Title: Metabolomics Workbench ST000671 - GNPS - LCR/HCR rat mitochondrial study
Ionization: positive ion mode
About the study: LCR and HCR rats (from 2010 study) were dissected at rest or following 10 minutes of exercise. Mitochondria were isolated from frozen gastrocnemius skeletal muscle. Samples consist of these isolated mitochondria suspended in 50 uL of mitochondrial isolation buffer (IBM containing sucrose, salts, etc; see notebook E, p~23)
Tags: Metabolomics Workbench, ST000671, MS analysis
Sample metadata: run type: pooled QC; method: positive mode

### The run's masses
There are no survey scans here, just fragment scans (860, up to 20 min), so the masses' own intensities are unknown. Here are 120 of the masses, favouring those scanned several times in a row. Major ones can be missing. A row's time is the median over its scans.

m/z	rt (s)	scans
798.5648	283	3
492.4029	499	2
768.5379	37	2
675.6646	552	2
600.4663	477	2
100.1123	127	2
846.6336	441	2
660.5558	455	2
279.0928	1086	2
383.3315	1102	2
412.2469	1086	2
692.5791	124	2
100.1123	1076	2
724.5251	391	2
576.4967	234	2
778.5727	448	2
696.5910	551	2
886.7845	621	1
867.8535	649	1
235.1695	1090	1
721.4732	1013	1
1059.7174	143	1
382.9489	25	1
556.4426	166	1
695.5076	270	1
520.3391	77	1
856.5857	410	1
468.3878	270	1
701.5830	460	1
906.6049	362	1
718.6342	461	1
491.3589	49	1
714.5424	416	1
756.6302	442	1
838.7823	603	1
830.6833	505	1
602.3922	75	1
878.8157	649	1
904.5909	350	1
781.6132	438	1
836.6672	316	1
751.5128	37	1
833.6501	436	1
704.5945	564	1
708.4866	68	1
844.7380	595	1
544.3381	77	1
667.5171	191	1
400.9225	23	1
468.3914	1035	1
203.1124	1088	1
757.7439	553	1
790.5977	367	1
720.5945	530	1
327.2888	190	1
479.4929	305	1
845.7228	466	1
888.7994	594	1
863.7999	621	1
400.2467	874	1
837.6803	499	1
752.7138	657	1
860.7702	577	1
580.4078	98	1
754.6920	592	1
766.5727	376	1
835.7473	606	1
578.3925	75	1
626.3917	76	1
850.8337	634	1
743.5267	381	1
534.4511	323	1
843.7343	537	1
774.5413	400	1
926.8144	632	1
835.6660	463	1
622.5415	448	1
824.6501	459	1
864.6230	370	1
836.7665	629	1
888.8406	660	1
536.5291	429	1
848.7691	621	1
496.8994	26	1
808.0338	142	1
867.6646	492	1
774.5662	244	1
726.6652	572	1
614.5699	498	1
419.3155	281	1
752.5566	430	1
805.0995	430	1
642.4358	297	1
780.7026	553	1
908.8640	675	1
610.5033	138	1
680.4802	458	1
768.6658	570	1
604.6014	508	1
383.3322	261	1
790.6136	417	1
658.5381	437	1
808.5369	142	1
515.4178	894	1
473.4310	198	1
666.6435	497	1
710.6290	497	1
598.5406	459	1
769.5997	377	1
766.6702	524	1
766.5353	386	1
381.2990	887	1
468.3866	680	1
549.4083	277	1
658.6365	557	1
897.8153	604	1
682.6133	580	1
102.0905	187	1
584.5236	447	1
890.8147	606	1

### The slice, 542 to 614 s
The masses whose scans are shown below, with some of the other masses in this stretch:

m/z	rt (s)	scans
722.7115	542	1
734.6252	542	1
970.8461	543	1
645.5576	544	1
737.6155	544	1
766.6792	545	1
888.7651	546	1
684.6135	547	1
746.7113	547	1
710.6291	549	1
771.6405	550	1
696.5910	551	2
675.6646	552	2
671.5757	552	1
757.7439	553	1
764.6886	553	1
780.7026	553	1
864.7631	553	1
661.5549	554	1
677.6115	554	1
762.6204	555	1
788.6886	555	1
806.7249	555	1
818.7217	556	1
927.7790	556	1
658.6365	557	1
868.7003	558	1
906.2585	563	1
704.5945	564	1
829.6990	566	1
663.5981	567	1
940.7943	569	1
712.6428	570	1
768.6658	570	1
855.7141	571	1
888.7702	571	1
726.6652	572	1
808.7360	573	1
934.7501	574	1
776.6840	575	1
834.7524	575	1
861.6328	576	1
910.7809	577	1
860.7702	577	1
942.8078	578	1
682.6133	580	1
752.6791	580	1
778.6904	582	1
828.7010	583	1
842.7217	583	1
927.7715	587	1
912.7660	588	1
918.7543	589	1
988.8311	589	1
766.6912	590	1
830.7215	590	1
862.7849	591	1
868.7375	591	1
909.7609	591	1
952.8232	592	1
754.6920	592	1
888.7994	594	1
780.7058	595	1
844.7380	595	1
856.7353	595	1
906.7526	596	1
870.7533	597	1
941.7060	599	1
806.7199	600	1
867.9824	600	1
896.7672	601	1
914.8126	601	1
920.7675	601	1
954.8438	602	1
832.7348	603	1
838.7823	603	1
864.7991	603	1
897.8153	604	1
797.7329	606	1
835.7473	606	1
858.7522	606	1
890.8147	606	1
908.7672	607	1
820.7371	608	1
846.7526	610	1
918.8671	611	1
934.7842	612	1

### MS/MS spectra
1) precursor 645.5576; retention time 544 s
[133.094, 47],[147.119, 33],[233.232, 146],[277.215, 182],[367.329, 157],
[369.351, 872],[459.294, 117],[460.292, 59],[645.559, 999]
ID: Ranked ion formulas (unconfirmed): C45H73O2+, score 0.36.

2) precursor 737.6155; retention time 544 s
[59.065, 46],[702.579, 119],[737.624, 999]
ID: Ion formula probably C47H81N2O4+. This ion alone may not settle the call. Confidence 0.64.
Assigned peaks: 737.624: C47H81N2O4+ precursor | 702.579: C47H76NO3+ loss of H2O + NH3

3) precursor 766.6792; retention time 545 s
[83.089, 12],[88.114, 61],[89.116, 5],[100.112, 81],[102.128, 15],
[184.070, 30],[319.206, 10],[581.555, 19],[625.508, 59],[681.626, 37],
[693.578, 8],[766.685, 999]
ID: Small ions: 102.128 C6H16N+, 100.112 C6H14N+.

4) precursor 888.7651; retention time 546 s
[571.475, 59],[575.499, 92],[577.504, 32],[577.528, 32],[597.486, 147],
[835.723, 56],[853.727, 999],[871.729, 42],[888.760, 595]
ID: C55H102NO7+; most likely C55H98O7 as [M+NH4]+. No structure assigned. Confidence 0.96.
Assigned peaks: 888.760: C55H102NO7+ precursor | 853.727: C55H97O6+ loss of H2O + NH3 | 571.475: C37H63O4+

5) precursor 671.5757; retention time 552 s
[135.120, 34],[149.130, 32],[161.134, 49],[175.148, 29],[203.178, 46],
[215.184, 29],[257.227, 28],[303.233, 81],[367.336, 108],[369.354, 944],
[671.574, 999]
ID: Ion formula probably C47H75O2+.

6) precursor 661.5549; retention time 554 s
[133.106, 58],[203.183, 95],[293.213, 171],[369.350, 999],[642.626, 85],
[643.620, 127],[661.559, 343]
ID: A weak lead: CE 18:4;O, C45H72O3, [M+H]+. Confidence 0.73.
Assigned peaks: 661.559: C45H73O3+ precursor | 369.350: C27H45+ | 293.213: C18H29O3+

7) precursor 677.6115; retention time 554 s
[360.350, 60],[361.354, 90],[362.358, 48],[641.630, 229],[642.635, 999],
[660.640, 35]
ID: Likely inorganic or metal-containing ion. Confidence 0.65.

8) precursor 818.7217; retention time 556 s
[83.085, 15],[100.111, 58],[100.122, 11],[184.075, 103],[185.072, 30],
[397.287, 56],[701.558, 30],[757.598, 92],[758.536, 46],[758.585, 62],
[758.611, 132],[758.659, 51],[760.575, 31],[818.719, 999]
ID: Small ions: 100.111 C6H14N+, 83.085 C6H11+.

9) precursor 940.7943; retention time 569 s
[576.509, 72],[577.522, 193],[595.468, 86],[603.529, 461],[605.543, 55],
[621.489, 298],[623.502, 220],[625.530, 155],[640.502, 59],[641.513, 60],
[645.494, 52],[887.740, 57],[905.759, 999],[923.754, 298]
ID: Ion formula probably C59H106NO7+.
Assigned peaks: 905.759: C59H101O6+ loss of H2O + NH3 | 641.513: C41H69O5+ | 623.502: C41H67O4+

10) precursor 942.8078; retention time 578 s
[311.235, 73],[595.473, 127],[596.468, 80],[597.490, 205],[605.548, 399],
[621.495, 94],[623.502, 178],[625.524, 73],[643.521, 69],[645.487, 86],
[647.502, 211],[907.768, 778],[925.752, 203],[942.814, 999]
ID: Ion formula probably C59H108NO7+.

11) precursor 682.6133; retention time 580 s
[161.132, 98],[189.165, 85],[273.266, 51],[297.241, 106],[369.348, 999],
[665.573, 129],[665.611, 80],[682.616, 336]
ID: The ion is C45H80NO3+.

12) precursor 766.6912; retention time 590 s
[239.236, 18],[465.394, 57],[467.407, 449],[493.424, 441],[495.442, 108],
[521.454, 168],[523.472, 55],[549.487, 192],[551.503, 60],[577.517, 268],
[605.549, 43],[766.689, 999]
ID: triacylglycerol; TG 44:1; C47H88O6; [M+NH4]+. Only the total of carbons and double bonds is known.
Assigned peaks: 766.689: C47H92NO6+ precursor | 605.549: C39H73O4+ loss of C8H19NO2 | 577.517: C37H69O4+ loss of C10H23NO2 | 551.503: C35H67O4+ | 549.487: C35H65O4+ | 523.472: C33H63O4+ | 521.454: C33H61O4+ | 495.442: C31H59O4+ | 493.424: C31H57O4+ | 467.407: C29H55O4+ | 465.394: C29H53O4+

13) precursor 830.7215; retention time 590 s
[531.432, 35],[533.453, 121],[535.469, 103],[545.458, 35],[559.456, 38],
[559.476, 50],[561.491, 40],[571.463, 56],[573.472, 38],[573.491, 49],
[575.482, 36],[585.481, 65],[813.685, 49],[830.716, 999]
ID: Level 4: C52H96NO6+.
Assigned peaks: 830.716: C52H96NO6+ precursor | 573.472: C36H63NO4+• | 571.463: C36H61NO4+• | 559.456: C35H61NO4+• | 545.458: C35H61O4+ | 535.469: C34H63O4+

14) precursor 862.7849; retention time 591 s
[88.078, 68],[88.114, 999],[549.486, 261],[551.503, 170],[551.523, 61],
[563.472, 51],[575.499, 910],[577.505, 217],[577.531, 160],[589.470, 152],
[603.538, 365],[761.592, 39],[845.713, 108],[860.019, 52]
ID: Precursor ion composition C54H104NO6+; no structure assigned.
Assigned peaks: 603.538: C39H71O4+ | 551.503: C35H67O4+ | 549.486: C35H65O4+

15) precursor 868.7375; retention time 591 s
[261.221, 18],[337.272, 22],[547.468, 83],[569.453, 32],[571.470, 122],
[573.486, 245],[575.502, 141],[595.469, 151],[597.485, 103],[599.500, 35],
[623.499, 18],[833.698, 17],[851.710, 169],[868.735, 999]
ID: triacylglycerol; TG 52:6; C55H94O6; [M+NH4]+.
Assigned peaks: 868.735: C55H98NO6+ precursor | 851.710: C55H95O6+ loss of NH3 | 833.698: C55H93O5+ loss of H2O + NH3 | 599.500: C39H67O4+ | 597.485: C39H65O4+ | 595.469: C39H63O4+ | 575.502: C37H67O4+ | 573.486: C37H65O4+ | 571.470: C37H63O4+ | 569.453: C37H61O4+ | 337.272: C21H37O3+ | 261.221: C18H29O+

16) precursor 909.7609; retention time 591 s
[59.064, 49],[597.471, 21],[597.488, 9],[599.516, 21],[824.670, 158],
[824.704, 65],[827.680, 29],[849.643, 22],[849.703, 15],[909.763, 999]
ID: Ion formula probably C57H101N2O6+. This ion alone may not settle the call.

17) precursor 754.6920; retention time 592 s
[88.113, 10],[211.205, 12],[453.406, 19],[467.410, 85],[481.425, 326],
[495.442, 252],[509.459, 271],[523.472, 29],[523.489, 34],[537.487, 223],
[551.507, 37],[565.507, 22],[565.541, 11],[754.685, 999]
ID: Lipid: TG 43:0 (C46H88O6, [M+NH4]+).
Assigned peaks: 754.685: C46H92NO6+ precursor | 537.487: C34H65O4+ | 523.472: C33H63O4+ | 509.459: C32H61O4+ | 495.442: C31H59O4+ | 481.425: C30H57O4+ | 467.410: C29H55O4+

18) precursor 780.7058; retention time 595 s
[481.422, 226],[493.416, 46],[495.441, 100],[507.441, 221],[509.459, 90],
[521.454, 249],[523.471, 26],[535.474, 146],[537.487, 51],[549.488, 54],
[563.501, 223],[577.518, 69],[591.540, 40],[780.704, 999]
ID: Lipid: TG 45:1 (C48H90O6, [M+NH4]+).
Assigned peaks: 780.704: C48H94NO6+ precursor | 577.518: C37H69O4+ | 563.501: C36H67O4+ | 549.488: C35H65O4+ | 537.487: C34H65O4+ | 535.474: C34H63O4+ | 523.471: C33H63O4+ | 521.454: C33H61O4+ | 509.459: C32H61O4+ | 507.441: C32H59O4+ | 495.441: C31H59O4+

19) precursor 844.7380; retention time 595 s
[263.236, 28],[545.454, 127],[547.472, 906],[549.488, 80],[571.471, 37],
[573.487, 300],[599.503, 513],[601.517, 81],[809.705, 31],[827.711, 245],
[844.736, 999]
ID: Level 3: TG 50:4 | C53H94O6 | [M+NH4]+.
Assigned peaks: 844.736: C53H98NO6+ precursor | 827.711: C53H95O6+ loss of NH3 | 601.517: C39H69O4+ | 599.503: C39H67O4+ | 573.487: C37H65O4+ | 571.471: C37H63O4+ | 549.488: C35H65O4+ | 547.472: C35H63O4+ | 545.454: C35H61O4+

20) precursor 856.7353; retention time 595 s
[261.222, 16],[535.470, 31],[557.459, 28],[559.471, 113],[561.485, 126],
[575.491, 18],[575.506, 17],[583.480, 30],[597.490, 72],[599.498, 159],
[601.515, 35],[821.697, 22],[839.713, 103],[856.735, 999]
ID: Lipid: TG 51:5 (C54H94O6, [M+NH4]+).
Assigned peaks: 856.735: C54H98NO6+ precursor | 839.713: C54H95O6+ loss of NH3 | 821.697: C54H93O5+ loss of H2O + NH3 | 597.490: C39H65O4+ | 575.506: C37H67O4+ | 575.491: C36H65NO4+• | 561.485: C36H65O4+ | 559.471: C36H63O4+ | 557.459: C36H61O4+ | 535.470: C34H63O4+ | 261.222: C18H29O+

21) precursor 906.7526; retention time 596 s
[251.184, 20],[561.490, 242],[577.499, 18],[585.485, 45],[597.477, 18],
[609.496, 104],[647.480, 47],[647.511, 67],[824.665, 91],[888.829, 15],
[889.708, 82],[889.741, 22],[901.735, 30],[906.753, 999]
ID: The ion is C58H100NO6+. Confidence 1.00. Class: Glycerolipids.
Assigned peaks: 906.753: C58H100NO6+ precursor | 824.665: C56H88O4+• | 647.511: C39H69NO6+• | 609.496: C36H67NO6+• | 585.485: C38H65O4+ | 577.499: C40H65O2+ | 251.184: C12H27O5+

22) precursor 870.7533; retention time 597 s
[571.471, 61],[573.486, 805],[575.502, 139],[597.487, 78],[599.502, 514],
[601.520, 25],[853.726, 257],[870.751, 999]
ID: Level 3: TG 52:5 | C55H96O6 | [M+NH4]+.
Assigned peaks: 870.751: C55H100NO6+ precursor | 853.726: C55H97O6+ loss of NH3 | 599.502: C39H67O4+ | 597.487: C39H65O4+ | 575.502: C37H67O4+ | 573.486: C37H65O4+ | 571.471: C37H63O4+

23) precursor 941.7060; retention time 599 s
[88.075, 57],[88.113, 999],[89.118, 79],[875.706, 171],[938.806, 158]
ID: Small ions: 88.113 C5H14N+, 88.075 C4H10NO+.

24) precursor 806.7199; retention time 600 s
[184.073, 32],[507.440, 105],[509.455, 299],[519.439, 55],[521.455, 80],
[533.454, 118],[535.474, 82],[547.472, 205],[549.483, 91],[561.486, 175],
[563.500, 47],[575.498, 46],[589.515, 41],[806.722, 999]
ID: [M+NH4]+ of TG 47:2, C50H92O6 (rule-based lipid annotation).
Assigned peaks: 806.722: C50H96NO6+ precursor | 589.515: C38H69O4+ | 563.500: C36H67O4+ | 561.486: C36H65O4+ | 547.472: C35H63O4+ | 535.474: C34H63O4+ | 533.454: C34H61O4+ | 521.455: C33H61O4+ | 519.439: C33H59O4+ | 509.455: C32H61O4+ | 507.440: C32H59O4+

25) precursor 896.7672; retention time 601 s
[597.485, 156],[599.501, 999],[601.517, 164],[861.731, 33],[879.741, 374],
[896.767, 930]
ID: [M+NH4]+ of TG 54:6, C57H98O6 (rule-based lipid annotation).
Assigned peaks: 896.767: C57H102NO6+ precursor | 879.741: C57H99O6+ loss of NH3 | 601.517: C39H69O4+ | 599.501: C39H67O4+ | 597.485: C39H65O4+

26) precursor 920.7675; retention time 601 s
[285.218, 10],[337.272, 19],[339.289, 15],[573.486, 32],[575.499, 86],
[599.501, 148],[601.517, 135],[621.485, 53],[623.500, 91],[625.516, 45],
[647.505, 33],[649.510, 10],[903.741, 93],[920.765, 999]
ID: [M+NH4]+ of TG 56:8, C59H98O6 (rule-based lipid annotation).
Assigned peaks: 920.765: C59H102NO6+ precursor | 903.741: C59H99O6+ loss of NH3 | 647.505: C43H67O4+ | 625.516: C41H69O4+ | 623.500: C41H67O4+ | 621.485: C41H65O4+ | 601.517: C39H69O4+ | 599.501: C39H67O4+ | 573.486: C37H65O4+ | 339.289: C21H39O3+ | 337.272: C21H37O3+

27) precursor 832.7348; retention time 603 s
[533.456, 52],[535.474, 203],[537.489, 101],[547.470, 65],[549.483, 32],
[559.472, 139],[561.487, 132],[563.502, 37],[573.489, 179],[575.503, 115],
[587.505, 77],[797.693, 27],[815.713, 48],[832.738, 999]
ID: [M+NH4]+ of TG 49:3, C52H94O6 (rule-based lipid annotation).
Assigned peaks: 832.738: C52H98NO6+ precursor | 815.713: C52H95O6+ loss of NH3 | 587.505: C38H67O4+ | 575.503: C37H67O4+ | 573.489: C37H65O4+ | 563.502: C36H67O4+ | 561.487: C36H65O4+ | 559.472: C36H63O4+ | 547.470: C35H63O4+ | 537.489: C34H65O4+ | 535.474: C34H63O4+ | 533.456: C34H61O4+

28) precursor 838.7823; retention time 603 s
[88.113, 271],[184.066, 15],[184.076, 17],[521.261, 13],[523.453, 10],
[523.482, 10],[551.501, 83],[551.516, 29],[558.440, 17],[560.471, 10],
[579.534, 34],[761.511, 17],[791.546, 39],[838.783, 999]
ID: Formula only (level 4): ion C52H104NO6+; adduct uncertain.
Assigned peaks: 838.783: C52H104NO6+ precursor | 579.534: C37H71O4+ | 551.501: C35H67O4+ | 88.113: C5H14N+

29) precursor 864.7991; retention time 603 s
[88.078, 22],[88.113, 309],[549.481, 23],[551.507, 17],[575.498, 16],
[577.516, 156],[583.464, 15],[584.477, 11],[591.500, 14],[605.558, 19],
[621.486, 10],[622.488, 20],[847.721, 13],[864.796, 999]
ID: Ion formula probably C54H106NO6+. The call may need more than this one scan.

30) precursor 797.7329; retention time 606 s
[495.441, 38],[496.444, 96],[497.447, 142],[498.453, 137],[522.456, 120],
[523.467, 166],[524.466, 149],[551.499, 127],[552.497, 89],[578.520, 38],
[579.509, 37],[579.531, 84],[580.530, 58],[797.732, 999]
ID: Ion formula probably C48H97N2O6+. This ion alone may not settle the call.

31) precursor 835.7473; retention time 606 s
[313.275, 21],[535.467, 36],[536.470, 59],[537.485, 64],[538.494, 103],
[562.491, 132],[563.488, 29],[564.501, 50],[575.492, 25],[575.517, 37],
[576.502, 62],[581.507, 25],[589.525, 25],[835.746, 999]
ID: Ion formula probably C51H99N2O6+. Confidence 0.56.
Assigned peaks: 835.746: C51H99N2O6+ precursor | 575.517: C36H67N2O3+ | 575.492: C36H65NO4+• | 564.501: C35H66NO4+ | 563.488: C35H65NO4+• | 537.485: C34H65O4+ | 536.470: C33H62NO4+ | 535.467: C29H63N2O6+ | 313.275: C19H37O3+

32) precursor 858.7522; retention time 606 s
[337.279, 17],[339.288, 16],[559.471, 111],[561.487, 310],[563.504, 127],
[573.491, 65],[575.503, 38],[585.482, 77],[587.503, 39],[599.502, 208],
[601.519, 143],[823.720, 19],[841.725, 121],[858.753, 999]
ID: Lipid: TG 51:4 (C54H96O6, [M+NH4]+). Only the total of carbons and double bonds is known.
Assigned peaks: 858.753: C54H100NO6+ precursor | 841.725: C54H97O6+ loss of NH3 | 823.720: C54H95O5+ loss of H2O + NH3 | 601.519: C39H69O4+ | 599.502: C39H67O4+ | 587.503: C38H67O4+ | 575.503: C37H67O4+ | 573.491: C37H65O4+ | 563.504: C36H67O4+ | 561.487: C36H65O4+ | 559.471: C36H63O4+ | 339.288: C21H39O3+

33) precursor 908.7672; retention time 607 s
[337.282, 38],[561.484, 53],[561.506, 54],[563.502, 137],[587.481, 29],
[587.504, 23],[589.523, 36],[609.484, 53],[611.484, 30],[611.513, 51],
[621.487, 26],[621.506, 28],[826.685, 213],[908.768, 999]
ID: The ion is C58H102NO6+. Confidence 0.90.
Assigned peaks: 908.768: C58H102NO6+ precursor | 826.685: C56H90O4+• | 621.506: C38H69O6+ | 621.487: C41H65O4+ | 609.484: C40H65O4+ | 589.523: C41H67NO+• | 587.504: C38H67O4+ | 563.502: C36H67O4+ | 561.506: C33H69O6+ | 561.484: C36H65O4+

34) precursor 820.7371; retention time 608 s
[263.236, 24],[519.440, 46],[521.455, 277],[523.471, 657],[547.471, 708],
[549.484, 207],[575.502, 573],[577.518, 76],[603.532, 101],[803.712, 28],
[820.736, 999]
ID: Level 3: TG 48:2 | C51H94O6 | [M+NH4]+.
Assigned peaks: 820.736: C51H98NO6+ precursor | 603.532: C39H71O4+ | 577.518: C37H69O4+ | 575.502: C37H67O4+ | 549.484: C35H65O4+ | 547.471: C35H63O4+ | 523.471: C33H63O4+ | 521.455: C33H61O4+ | 519.440: C33H59O4+

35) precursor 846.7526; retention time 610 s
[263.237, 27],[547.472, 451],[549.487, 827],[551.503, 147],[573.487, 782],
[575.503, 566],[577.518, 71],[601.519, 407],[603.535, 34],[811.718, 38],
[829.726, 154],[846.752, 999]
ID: triacylglycerol; TG 50:3; C53H96O6; [M+NH4]+.
Assigned peaks: 846.752: C53H100NO6+ precursor | 829.726: C53H97O6+ loss of NH3 | 811.718: C53H95O5+ loss of H2O + NH3 | 603.535: C39H71O4+ | 601.519: C39H69O4+ | 577.518: C37H69O4+ | 575.503: C37H67O4+ | 573.487: C37H65O4+ | 551.503: C35H67O4+ | 549.487: C35H65O4+ | 547.472: C35H63O4+

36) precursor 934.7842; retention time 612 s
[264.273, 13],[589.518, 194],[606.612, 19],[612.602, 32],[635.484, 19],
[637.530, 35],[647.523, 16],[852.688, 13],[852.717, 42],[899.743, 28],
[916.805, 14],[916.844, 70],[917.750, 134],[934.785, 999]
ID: C60H104NO6+; most likely C60H100O6 as [M+NH4]+. No structure assigned. Confidence 0.93.
Assigned peaks: 934.785: C60H104NO6+ precursor | 899.743: C60H99O5+ loss of H2O + NH3 | 852.717: C55H96O6+• | 647.523: C40H71O6+ | 637.530: C38H71NO6+• | 589.518: C38H69O4+

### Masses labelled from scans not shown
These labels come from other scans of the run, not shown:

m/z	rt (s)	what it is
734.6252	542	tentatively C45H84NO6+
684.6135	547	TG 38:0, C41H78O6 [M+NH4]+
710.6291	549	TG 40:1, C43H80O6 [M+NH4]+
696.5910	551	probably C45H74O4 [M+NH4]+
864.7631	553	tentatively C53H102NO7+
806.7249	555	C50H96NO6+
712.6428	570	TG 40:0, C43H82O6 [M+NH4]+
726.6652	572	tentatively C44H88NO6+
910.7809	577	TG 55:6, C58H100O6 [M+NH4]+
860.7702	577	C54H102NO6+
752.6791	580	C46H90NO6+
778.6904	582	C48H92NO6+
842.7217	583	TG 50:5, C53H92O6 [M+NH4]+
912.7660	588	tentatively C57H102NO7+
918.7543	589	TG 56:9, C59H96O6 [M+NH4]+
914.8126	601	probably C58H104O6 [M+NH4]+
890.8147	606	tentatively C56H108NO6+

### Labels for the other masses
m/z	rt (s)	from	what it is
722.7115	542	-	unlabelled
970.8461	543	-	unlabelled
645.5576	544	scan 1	unlabelled
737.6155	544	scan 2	tentatively C47H81N2O4+
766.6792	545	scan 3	unlabelled
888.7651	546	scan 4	probably C55H98O7 [M+NH4]+
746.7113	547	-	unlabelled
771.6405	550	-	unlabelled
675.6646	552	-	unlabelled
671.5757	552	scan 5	tentatively C47H75O2+
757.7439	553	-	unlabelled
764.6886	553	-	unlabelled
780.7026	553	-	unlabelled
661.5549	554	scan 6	tentatively CE 18:4;O, C45H72O3 [M+H]+
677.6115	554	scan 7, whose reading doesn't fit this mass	unlabelled
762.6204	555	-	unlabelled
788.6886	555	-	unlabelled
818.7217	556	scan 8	unlabelled
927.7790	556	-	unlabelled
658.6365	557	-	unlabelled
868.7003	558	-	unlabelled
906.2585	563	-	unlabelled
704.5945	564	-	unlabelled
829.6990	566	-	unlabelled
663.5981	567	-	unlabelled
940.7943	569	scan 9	tentatively C59H106NO7+
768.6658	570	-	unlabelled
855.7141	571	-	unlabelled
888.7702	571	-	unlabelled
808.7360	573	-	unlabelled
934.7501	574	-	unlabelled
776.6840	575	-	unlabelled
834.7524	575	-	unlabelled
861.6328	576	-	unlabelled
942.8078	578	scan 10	tentatively C59H108NO7+
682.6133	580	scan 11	probably C45H80NO3+
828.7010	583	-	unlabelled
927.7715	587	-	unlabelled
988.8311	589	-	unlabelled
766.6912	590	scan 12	TG 44:1, C47H88O6 [M+NH4]+
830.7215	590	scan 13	C52H96NO6+
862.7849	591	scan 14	C54H104NO6+
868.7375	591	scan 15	TG 52:6, C55H94O6 [M+NH4]+
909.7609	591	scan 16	tentatively C57H101N2O6+
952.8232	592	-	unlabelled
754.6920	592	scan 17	TG 43:0, C46H88O6 [M+NH4]+
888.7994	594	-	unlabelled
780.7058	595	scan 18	TG 45:1, C48H90O6 [M+NH4]+
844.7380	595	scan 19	TG 50:4, C53H94O6 [M+NH4]+
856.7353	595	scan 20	TG 51:5, C54H94O6 [M+NH4]+
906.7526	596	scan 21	C58H100NO6+
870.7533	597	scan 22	TG 52:5, C55H96O6 [M+NH4]+
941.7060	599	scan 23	unlabelled
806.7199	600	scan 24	TG 47:2, C50H92O6 [M+NH4]+
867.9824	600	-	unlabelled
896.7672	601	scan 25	TG 54:6, C57H98O6 [M+NH4]+
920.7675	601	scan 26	TG 56:8, C59H98O6 [M+NH4]+
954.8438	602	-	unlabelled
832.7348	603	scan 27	TG 49:3, C52H94O6 [M+NH4]+
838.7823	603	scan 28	C52H104NO6+
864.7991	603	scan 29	tentatively C54H106NO6+
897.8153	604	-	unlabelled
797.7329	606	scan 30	tentatively C48H97N2O6+
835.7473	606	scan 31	tentatively C51H99N2O6+
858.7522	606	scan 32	TG 51:4, C54H96O6 [M+NH4]+
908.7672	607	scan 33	C58H102NO6+
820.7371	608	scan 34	TG 48:2, C51H94O6 [M+NH4]+
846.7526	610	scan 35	TG 50:3, C53H96O6 [M+NH4]+
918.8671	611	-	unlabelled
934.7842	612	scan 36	probably C60H100O6 [M+NH4]+